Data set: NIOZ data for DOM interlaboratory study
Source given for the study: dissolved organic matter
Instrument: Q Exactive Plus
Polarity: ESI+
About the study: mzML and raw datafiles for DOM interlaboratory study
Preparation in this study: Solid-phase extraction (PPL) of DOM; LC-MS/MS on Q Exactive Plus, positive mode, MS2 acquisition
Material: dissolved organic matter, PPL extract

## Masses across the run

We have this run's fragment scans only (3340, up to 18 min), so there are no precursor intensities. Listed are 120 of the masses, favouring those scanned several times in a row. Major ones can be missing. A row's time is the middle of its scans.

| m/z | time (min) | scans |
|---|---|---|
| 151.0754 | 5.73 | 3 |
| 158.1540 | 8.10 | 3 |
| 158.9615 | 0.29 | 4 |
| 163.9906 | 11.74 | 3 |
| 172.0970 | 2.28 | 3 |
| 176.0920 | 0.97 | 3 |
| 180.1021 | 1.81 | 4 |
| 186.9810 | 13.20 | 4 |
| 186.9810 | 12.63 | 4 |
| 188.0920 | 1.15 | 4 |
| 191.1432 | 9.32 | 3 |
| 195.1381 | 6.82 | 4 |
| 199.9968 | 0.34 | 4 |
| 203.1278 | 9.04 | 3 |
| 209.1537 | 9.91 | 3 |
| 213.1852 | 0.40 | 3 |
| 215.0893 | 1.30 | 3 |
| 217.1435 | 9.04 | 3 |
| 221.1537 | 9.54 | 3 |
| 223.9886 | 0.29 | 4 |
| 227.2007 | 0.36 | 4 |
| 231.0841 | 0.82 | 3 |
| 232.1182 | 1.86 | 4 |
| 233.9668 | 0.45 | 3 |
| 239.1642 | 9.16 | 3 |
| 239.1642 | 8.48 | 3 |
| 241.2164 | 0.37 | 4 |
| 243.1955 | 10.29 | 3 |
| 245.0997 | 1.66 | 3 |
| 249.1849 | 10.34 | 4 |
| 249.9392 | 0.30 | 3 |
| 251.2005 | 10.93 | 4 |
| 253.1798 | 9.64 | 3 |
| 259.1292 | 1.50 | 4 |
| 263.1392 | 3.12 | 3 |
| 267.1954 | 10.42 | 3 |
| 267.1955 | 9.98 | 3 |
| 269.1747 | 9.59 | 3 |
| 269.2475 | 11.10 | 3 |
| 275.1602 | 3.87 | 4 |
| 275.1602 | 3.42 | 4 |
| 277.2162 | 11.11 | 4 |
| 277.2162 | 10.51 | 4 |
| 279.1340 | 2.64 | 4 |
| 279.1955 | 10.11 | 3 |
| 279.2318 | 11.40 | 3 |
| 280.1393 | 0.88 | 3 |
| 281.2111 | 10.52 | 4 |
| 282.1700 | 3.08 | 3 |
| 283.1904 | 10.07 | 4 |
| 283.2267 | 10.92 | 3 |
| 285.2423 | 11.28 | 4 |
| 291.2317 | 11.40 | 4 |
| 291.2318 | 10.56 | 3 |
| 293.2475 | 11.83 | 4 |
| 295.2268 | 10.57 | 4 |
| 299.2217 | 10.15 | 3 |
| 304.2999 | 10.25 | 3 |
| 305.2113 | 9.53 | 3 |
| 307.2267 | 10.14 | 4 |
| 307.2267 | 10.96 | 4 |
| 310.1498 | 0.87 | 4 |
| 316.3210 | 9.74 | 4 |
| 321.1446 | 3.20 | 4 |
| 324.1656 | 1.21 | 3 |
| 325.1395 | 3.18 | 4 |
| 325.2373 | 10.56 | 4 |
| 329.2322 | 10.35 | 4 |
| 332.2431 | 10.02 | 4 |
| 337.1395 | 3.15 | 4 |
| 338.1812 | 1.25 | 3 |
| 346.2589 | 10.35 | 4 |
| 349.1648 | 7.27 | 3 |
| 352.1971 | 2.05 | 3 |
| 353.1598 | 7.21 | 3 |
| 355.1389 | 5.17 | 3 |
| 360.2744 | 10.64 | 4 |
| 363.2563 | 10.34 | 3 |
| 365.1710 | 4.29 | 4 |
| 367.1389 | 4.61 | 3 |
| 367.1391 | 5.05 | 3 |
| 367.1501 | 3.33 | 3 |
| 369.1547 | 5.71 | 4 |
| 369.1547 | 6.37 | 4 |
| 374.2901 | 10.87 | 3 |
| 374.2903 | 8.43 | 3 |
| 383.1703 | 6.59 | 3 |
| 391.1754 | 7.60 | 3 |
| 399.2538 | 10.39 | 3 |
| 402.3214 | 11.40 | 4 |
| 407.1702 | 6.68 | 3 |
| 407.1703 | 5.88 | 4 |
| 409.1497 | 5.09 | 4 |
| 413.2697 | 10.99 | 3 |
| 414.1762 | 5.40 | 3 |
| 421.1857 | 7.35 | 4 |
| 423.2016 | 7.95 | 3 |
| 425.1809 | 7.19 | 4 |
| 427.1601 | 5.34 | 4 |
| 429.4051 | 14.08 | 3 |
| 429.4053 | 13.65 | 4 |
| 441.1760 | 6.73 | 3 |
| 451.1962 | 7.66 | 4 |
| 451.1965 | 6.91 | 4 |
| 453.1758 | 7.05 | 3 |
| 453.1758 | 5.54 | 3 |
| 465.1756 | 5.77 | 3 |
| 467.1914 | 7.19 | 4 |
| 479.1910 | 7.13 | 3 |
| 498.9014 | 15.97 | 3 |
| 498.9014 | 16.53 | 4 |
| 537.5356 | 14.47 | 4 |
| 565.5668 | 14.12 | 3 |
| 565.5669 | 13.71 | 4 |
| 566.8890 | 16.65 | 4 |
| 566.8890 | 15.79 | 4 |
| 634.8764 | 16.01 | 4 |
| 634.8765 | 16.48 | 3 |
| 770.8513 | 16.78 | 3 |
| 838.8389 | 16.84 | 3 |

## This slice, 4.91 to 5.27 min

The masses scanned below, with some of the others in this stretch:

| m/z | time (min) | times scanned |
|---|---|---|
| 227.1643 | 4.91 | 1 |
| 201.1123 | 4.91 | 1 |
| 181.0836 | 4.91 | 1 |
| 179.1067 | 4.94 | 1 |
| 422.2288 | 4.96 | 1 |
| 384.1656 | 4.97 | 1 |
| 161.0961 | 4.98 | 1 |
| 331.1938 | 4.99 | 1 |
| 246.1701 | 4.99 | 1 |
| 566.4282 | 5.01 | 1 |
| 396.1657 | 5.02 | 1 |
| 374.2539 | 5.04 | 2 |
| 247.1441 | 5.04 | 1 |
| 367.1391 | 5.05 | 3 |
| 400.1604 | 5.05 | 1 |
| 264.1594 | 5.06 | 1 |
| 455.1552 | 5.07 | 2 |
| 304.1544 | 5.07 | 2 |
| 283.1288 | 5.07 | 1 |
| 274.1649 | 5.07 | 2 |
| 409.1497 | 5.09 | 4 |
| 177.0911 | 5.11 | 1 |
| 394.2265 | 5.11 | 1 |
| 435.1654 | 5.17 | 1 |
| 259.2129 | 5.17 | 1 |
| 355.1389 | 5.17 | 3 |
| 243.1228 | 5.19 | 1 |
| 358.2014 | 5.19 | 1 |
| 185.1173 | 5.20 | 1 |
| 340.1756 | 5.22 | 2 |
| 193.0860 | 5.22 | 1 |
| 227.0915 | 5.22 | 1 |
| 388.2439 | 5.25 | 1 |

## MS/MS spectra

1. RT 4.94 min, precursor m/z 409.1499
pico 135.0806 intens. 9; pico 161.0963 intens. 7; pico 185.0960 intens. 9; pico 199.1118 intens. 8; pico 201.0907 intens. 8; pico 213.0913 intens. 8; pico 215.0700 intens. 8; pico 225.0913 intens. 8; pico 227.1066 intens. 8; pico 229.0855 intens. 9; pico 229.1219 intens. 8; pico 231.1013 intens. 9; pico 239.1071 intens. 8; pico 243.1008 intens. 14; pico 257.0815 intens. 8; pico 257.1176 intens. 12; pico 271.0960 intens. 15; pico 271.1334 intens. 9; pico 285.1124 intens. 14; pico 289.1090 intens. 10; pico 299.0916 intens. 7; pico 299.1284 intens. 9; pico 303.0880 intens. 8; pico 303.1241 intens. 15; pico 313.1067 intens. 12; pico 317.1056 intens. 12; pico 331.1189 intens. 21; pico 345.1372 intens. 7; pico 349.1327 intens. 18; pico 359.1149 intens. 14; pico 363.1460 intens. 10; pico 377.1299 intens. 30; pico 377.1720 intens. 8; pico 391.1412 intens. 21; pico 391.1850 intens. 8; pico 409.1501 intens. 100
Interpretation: Ion C20H25O9+, likely [M+H]+ of C20H24O9; structure open. Estimated probability 0.96.
Peak assignments: 135.0806 C9H11O+; 161.0963 C11H13O+; 185.0960 C13H13O+; 199.1118 C14H15O+; 201.0907 C13H13O2+; 213.0913 C14H13O2+; 215.0700 C13H11O3+; 225.0913 C15H13O2+; 227.1066 C15H15O2+; 231.1013 C14H15O3+; 239.1071 C16H15O2+; 257.0815 C15H13O4+; 257.1176 C16H17O3+; 271.1334 C17H19O3+; 285.1124 C17H17O4+; 299.0916 C17H15O5+; 299.1284 C18H19O4+; 303.0880 C16H15O6+; 303.1241 C17H19O5+; 331.1189 C18H19O6+; 363.1460 C19H23O7+; 391.1412 C20H23O8+; 409.1501 precursor

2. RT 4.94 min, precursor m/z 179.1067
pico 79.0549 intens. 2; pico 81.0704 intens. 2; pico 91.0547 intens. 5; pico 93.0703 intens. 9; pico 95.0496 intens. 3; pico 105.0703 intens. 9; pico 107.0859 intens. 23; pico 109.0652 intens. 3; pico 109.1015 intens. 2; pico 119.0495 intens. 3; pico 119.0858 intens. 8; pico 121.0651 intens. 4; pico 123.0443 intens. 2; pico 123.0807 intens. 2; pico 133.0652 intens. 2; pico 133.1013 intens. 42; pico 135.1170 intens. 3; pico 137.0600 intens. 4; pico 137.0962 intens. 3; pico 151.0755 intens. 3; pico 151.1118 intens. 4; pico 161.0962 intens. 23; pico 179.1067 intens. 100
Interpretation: Composition C11H15O2+; not identified further. Estimated probability 1.00.
Peak assignments: 79.0549 C6H7+; 81.0704 C6H9+; 91.0547 C7H7+; 93.0703 C7H9+; 95.0496 C6H7O+; 105.0703 C8H9+; 107.0859 C8H11+; 109.0652 C7H9O+; 109.1015 C8H13+; 119.0495 C8H7O+; 119.0858 C9H11+; 121.0651 C8H9O+; 123.0443 C7H7O2+; 123.0807 C8H11O+; 133.0652 C9H9O+; 133.1013 C10H13+; 135.1170 C10H15+; 137.0600 C8H9O2+; 137.0962 C9H13O+; 151.0755 C9H11O2+; 151.1118 C10H15O+; 161.0962 C11H13O+; 179.1067 precursor

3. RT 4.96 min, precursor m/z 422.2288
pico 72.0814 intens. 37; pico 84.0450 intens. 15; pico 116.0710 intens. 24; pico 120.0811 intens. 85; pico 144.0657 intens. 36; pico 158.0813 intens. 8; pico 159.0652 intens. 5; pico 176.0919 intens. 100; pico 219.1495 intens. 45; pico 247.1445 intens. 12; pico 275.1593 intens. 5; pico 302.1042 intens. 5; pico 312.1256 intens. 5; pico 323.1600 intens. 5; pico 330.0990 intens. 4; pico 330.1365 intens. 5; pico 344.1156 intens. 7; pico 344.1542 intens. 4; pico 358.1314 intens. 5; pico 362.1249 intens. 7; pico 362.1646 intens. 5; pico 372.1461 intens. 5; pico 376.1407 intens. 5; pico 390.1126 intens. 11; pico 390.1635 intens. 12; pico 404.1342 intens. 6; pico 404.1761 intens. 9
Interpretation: Ion C21H32N3O6+, likely [M+H]+ of C21H31N3O6; structure open. Estimated probability 0.97. Likely class: Carboxylic acids and derivatives.
Peak assignments: 72.0814 C4H10N+; 84.0450 C4H6NO+; 116.0710 C5H10NO2+; 120.0811 C8H10N+; 144.0657 C6H10NO3+; 158.0813 C7H12NO3+; 159.0652 C7H11O4+; 176.0919 C7H14NO4+; 219.1495 C13H19N2O+; 247.1445 C14H19N2O2+

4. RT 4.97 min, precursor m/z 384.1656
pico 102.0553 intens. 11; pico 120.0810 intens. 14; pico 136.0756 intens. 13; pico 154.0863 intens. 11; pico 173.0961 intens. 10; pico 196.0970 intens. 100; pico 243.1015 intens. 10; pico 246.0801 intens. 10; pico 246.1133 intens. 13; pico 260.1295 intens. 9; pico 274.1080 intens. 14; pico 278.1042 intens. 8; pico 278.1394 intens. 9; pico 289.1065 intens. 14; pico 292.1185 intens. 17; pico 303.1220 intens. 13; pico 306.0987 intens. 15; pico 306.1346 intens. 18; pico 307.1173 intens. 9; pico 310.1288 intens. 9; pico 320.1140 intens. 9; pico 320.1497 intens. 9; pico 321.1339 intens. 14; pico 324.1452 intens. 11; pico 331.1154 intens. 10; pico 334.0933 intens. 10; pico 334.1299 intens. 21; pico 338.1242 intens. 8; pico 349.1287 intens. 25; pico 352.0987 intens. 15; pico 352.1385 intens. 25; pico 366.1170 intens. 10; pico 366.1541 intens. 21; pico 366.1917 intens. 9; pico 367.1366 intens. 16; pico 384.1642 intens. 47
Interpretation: Composition C18H26NO8+; not identified further. Estimated probability 0.93.
Peak assignments: 102.0553 C4H8NO2+; 120.0810 C8H10N+; 136.0756 C8H10NO+; 154.0863 C8H12NO2+; 173.0961 C12H13O+; 196.0970 C10H14NO3+; 243.1015 C15H15O3+; 246.1133 C14H16NO3+; 260.1295 C15H18NO3+; 274.1080 C15H16NO4+; 278.1394 C15H20NO4+; 292.1185 C15H18NO5+; 306.0987 C15H16NO6+; 306.1346 C16H20NO5+; 310.1288 C15H20NO6+; 320.1140 C16H18NO6+; 320.1497 C17H22NO5+; 321.1339 C17H21O6+; 324.1452 C16H22NO6+; 334.1299 C17H20NO6+; 338.1242 C16H20NO7+; 349.1287 C18H21O7+; 384.1642 precursor

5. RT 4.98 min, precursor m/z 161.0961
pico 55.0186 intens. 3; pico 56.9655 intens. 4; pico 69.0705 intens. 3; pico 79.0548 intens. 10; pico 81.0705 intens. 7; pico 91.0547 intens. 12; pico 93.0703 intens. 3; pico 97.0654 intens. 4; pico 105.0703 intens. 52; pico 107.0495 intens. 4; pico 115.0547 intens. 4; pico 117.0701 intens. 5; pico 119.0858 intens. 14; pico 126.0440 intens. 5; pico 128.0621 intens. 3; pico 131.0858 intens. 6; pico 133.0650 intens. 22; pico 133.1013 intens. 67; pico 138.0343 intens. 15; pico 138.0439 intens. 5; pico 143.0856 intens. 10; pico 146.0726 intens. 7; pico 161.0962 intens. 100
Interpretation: Composition C11H13O+; not identified further. May be an in-source fragment. Estimated probability 1.00.
Peak assignments: 55.0186 C3H3O+; 69.0705 C5H9+; 79.0548 C6H7+; 81.0705 C6H9+; 91.0547 C7H7+; 93.0703 C7H9+; 97.0654 C6H9O+; 105.0703 C8H9+; 107.0495 C7H7O+; 115.0547 C9H7+; 117.0701 C9H9+; 119.0858 C9H11+; 131.0858 C10H11+; 133.0650 C9H9O+; 133.1013 C10H13+; 143.0856 C11H11+; 146.0726 C10H10O+•; 161.0962 precursor

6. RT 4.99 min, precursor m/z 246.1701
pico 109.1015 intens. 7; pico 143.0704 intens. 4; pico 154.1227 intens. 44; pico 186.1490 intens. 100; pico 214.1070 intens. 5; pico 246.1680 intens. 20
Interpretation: Composition C12H24NO4+; not identified further. Estimated probability 1.00. Likely class: Carboxylic acids and derivatives.
Peak assignments: 109.1015 C8H13+; 143.0704 C7H11O3+; 154.1227 C9H16NO+; 186.1490 C10H20NO2+; 246.1680 precursor

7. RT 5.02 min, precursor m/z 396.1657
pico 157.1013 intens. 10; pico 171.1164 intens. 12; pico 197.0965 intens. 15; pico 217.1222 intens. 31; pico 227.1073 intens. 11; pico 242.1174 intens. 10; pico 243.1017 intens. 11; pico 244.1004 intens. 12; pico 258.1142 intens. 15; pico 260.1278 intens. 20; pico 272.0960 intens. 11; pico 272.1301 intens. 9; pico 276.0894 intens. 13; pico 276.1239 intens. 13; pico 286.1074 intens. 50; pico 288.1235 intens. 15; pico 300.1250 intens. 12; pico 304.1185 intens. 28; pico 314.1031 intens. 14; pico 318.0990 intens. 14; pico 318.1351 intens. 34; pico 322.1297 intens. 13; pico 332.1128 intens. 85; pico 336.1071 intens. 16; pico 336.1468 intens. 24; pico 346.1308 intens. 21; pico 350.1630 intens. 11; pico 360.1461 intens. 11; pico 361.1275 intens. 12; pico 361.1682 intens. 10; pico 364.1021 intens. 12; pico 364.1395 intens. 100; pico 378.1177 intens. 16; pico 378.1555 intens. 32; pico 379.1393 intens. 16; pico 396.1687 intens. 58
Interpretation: Composition C19H26NO8+; not identified further. Estimated probability 0.99.
Peak assignments: 157.1013 C12H13+; 171.1164 C13H15+; 197.0965 C14H13O+; 217.1222 C14H17O2+; 227.1073 C15H15O2+; 242.1174 C15H16NO2+; 243.1017 C15H15O3+; 258.1142 C15H16NO3+; 276.1239 C15H18NO4+; 286.1074 C16H16NO4+; 288.1235 C16H18NO4+; 304.1185 C16H18NO5+; 314.1031 C17H16NO5+; 318.0990 C16H16NO6+; 318.1351 C17H20NO5+; 322.1297 C16H20NO6+; 332.1128 C17H18NO6+; 360.1461 C19H22NO6+; 364.1395 C18H22NO7+; 378.1555 C19H24NO7+; 379.1393 C19H23O8+; 396.1687 precursor

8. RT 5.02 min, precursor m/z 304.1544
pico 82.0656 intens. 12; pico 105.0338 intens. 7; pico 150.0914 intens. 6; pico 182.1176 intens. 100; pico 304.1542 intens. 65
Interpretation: Level 2: Cocaine | C17H21NO4 | [M+H]+ | COC(=O)C1C(OC(=O)c2ccccc2)CC2CCC1N2C Stereochemistry is not determined. (Benzenoids / Benzene and substituted derivatives).
Peak assignments: 82.0656 C5H8N+; 105.0338 C7H5O+ benzoyl; 150.0914 C9H12NO+; 182.1176 C10H16NO2+ (piece *C1CC2CCC(C1C(=O)OC)N2C); 304.1542 precursor

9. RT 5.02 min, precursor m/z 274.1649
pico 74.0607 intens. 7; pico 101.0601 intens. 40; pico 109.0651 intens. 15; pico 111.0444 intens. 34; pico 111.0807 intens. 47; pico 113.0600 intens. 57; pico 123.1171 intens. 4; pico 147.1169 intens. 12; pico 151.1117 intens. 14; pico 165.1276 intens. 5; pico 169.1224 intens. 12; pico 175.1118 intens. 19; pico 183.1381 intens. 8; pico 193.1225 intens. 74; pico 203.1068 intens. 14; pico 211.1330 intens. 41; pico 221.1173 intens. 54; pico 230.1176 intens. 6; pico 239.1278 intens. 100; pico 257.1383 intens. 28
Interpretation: Composition C13H24NO5+; not identified further. Estimated probability 1.00.
Peak assignments: 101.0601 C5H9O2+; 109.0651 C7H9O+; 111.0444 C6H7O2+; 111.0807 C7H11O+; 113.0600 C6H9O2+; 123.1171 C9H15+; 147.1169 C11H15+; 151.1117 C10H15O+; 165.1276 C11H17O+; 169.1224 C10H17O2+; 175.1118 C12H15O+; 183.1381 C11H19O2+; 193.1225 C12H17O2+; 203.1068 C13H15O2+; 211.1330 C12H19O3+; 221.1173 C13H17O3+; 239.1278 C13H19O4+; 257.1383 C13H21O5+

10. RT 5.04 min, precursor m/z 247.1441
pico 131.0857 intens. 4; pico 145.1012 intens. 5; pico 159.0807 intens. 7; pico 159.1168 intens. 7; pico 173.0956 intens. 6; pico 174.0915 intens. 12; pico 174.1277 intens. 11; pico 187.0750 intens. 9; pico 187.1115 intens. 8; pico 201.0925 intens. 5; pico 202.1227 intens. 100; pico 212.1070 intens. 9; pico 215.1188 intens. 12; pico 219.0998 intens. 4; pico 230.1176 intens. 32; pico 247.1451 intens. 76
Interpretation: Composition C14H19N2O2+; not identified further. Estimated probability 1.00.
Peak assignments: 131.0857 C10H11+; 145.1012 C11H13+; 159.0807 C11H11O+; 159.1168 C12H15+; 173.0956 C12H13O+; 174.0915 C11H12NO+; 174.1277 C12H16N+; 187.0750 C12H11O2+; 187.1115 C13H15O+; 201.0925 C13H13O2+; 202.1227 C13H16NO+; 212.1070 C14H14NO+; 215.1188 C13H15N2O+; 230.1176 C14H16NO2+; 247.1451 precursor

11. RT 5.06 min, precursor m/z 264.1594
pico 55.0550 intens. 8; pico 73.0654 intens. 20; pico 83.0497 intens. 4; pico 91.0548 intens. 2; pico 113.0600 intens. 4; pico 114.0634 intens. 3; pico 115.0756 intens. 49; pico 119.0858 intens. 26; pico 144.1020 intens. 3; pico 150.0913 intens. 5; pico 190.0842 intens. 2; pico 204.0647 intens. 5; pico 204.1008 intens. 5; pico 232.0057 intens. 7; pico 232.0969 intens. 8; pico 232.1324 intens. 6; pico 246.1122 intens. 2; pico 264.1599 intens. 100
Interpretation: Composition C15H22NO3+; not identified further. Estimated probability 0.99.
Peak assignments: 55.0550 C4H7+; 73.0654 C4H9O+; 83.0497 C5H7O+; 91.0548 C7H7+; 113.0600 C6H9O2+; 115.0756 C6H11O2+; 119.0858 C9H11+; 144.1020 C7H14NO2+; 150.0913 C9H12NO+; 264.1599 precursor

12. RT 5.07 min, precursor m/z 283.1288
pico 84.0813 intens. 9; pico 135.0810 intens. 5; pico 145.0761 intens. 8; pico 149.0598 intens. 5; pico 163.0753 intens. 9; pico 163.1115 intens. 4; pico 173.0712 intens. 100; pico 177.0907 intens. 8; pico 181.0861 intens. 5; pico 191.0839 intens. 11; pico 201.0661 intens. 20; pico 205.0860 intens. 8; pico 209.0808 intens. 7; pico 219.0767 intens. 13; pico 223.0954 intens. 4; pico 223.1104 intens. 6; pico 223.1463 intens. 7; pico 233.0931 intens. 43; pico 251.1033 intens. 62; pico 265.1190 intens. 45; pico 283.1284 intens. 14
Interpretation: Ion C13H19N2O5+, likely [M+H]+ of C13H18N2O5; structure open. Estimated probability 0.98.
Peak assignments: 84.0813 C5H10N+; 135.0810 C9H11O+; 145.0761 C9H9N2+; 149.0598 C9H9O2+; 163.0753 C10H11O2+; 163.1115 C11H15O+; 173.0712 C10H9N2O+; 177.0907 C11H13O2+; 181.0861 C10H13O3+; 201.0661 C11H9N2O2+; 205.0860 C12H13O3+; 209.0808 C11H13O4+; 219.0767 C11H11N2O3+; 233.0931 C12H13N2O3+; 251.1033 C12H15N2O4+; 265.1190 C13H17N2O4+; 283.1284 precursor

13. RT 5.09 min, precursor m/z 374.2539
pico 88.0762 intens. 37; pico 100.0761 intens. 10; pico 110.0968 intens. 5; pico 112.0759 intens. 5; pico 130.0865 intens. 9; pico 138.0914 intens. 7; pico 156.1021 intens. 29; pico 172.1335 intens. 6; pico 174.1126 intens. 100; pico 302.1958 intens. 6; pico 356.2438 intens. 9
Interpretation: Ion C19H36NO6+, likely [M+H]+ of C19H35NO6; structure open. Estimated probability 0.80.
Peak assignments: 88.0762 C4H10NO+; 100.0761 C5H10NO+; 110.0968 C7H12N+; 112.0759 C6H10NO+; 130.0865 C6H12NO2+; 138.0914 C8H12NO+; 156.1021 C8H14NO2+; 172.1335 C9H18NO2+; 174.1126 C8H16NO3+; 356.2438 C19H34NO5+

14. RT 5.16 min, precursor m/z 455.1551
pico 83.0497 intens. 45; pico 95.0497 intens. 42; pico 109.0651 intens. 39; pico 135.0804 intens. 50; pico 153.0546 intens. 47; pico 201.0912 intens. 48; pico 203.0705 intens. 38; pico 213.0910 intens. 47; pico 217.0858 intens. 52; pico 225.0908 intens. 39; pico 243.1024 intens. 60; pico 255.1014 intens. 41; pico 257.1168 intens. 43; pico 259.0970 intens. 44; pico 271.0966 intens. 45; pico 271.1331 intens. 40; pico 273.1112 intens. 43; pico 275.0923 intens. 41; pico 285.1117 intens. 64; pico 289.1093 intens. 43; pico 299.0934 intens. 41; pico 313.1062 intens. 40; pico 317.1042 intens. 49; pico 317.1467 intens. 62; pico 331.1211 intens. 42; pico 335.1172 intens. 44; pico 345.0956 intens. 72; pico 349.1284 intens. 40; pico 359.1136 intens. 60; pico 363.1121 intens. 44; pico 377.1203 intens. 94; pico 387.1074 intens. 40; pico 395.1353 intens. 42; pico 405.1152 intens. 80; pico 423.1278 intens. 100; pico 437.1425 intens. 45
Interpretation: Best ion formula, uncertain: C21H27O11+. Estimated probability 0.89.
Peak assignments: 83.0497 C5H7O+; 95.0497 C6H7O+; 109.0651 C7H9O+; 135.0804 C9H11O+; 153.0546 C8H9O3+; 201.0912 C13H13O2+; 203.0705 C12H11O3+; 213.0910 C14H13O2+; 217.0858 C13H13O3+; 225.0908 C15H13O2+; 243.1024 C15H15O3+; 255.1014 C16H15O3+; 259.0970 C15H15O4+; 271.0966 C16H15O4+; 271.1331 C17H19O3+; 275.0923 C15H15O5+; 349.1284 C18H21O7+; 359.1136 C19H19O7+; 387.1074 C20H19O8+; 395.1353 C19H23O9+

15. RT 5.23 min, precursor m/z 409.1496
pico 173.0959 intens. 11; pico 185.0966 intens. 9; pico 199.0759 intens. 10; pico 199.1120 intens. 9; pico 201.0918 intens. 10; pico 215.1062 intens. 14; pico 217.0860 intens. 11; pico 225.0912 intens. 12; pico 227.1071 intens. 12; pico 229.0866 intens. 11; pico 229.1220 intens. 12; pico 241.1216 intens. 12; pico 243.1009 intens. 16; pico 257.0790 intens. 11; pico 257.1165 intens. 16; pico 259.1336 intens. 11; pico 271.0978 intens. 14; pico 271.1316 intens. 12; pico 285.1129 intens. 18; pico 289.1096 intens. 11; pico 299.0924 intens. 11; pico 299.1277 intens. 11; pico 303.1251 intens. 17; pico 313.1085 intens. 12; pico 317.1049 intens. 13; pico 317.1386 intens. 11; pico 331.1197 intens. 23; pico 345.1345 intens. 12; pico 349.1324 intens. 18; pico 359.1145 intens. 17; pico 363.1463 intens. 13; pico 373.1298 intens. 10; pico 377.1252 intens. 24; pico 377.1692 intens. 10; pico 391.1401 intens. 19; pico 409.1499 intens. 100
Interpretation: Ion C20H25O9+, likely [M+H]+ of C20H24O9; structure open. Estimated probability 0.96.
Peak assignments: 173.0959 C12H13O+; 185.0966 C13H13O+; 199.0759 C13H11O2+; 199.1120 C14H15O+; 201.0918 C13H13O2+; 217.0860 C13H13O3+; 225.0912 C15H13O2+; 227.1071 C15H15O2+; 229.0866 C14H13O3+; 259.1336 C16H19O3+; 271.0978 C16H15O4+; 285.1129 C17H17O4+; 299.0924 C17H15O5+; 299.1277 C18H19O4+; 313.1085 C18H17O5+; 317.1386 C18H21O5+; 331.1197 C18H19O6+; 345.1345 C19H21O6+; 359.1145 C19H19O7+; 373.1298 C20H21O7+; 377.1252 C19H21O8+; 391.1401 C20H23O8+; 409.1499 precursor

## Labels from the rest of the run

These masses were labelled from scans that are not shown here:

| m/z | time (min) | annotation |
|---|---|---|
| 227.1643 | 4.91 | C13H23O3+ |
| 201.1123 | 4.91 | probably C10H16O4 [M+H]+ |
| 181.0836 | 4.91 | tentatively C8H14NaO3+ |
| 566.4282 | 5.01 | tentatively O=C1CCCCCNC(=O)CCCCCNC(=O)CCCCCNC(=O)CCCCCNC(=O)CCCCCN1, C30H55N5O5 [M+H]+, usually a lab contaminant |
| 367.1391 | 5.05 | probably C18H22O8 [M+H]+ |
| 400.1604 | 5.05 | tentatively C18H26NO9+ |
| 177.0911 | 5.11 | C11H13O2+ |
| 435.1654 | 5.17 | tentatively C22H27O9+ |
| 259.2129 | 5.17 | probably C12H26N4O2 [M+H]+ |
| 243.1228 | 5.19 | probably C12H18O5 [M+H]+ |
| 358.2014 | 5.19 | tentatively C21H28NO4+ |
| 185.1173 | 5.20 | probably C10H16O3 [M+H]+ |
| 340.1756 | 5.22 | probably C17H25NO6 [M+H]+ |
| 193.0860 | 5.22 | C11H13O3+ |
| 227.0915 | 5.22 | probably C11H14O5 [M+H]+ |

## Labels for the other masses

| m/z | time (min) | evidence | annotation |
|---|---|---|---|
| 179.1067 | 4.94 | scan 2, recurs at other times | C11H15O2+ (perhaps background, or a peak's tail) |
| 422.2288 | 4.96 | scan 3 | probably C21H31N3O6 [M+H]+ |
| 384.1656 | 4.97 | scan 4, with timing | probably [M+NH4]+ of the molecule that gives 367.1391 (C18H22O8) |
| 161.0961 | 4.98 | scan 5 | C11H13O+ |
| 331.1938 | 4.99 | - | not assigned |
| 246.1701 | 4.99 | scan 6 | C12H24NO4+ |
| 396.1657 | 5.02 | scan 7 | C19H26NO8+ |
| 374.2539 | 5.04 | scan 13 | probably C19H35NO6 [M+H]+ |
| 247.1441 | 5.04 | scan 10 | C14H19N2O2+ |
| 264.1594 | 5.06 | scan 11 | C15H22NO3+ |
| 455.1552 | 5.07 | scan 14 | tentatively C21H27O11+ |
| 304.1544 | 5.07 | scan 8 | putatively Cocaine, C17H21NO4 [M+H]+ |
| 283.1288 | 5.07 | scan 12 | probably C13H18N2O5 [M+H]+ |
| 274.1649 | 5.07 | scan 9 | C13H24NO5+ |
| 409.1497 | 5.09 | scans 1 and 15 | probably C20H24O9 [M+H]+ |
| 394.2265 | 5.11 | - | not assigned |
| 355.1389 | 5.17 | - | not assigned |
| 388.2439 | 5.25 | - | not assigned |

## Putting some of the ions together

- At 5.05 min, 2 masses probably come from one molecule, C18H22O8: 367.1391 [M+H]+ and 384.1656 [M+NH4]+.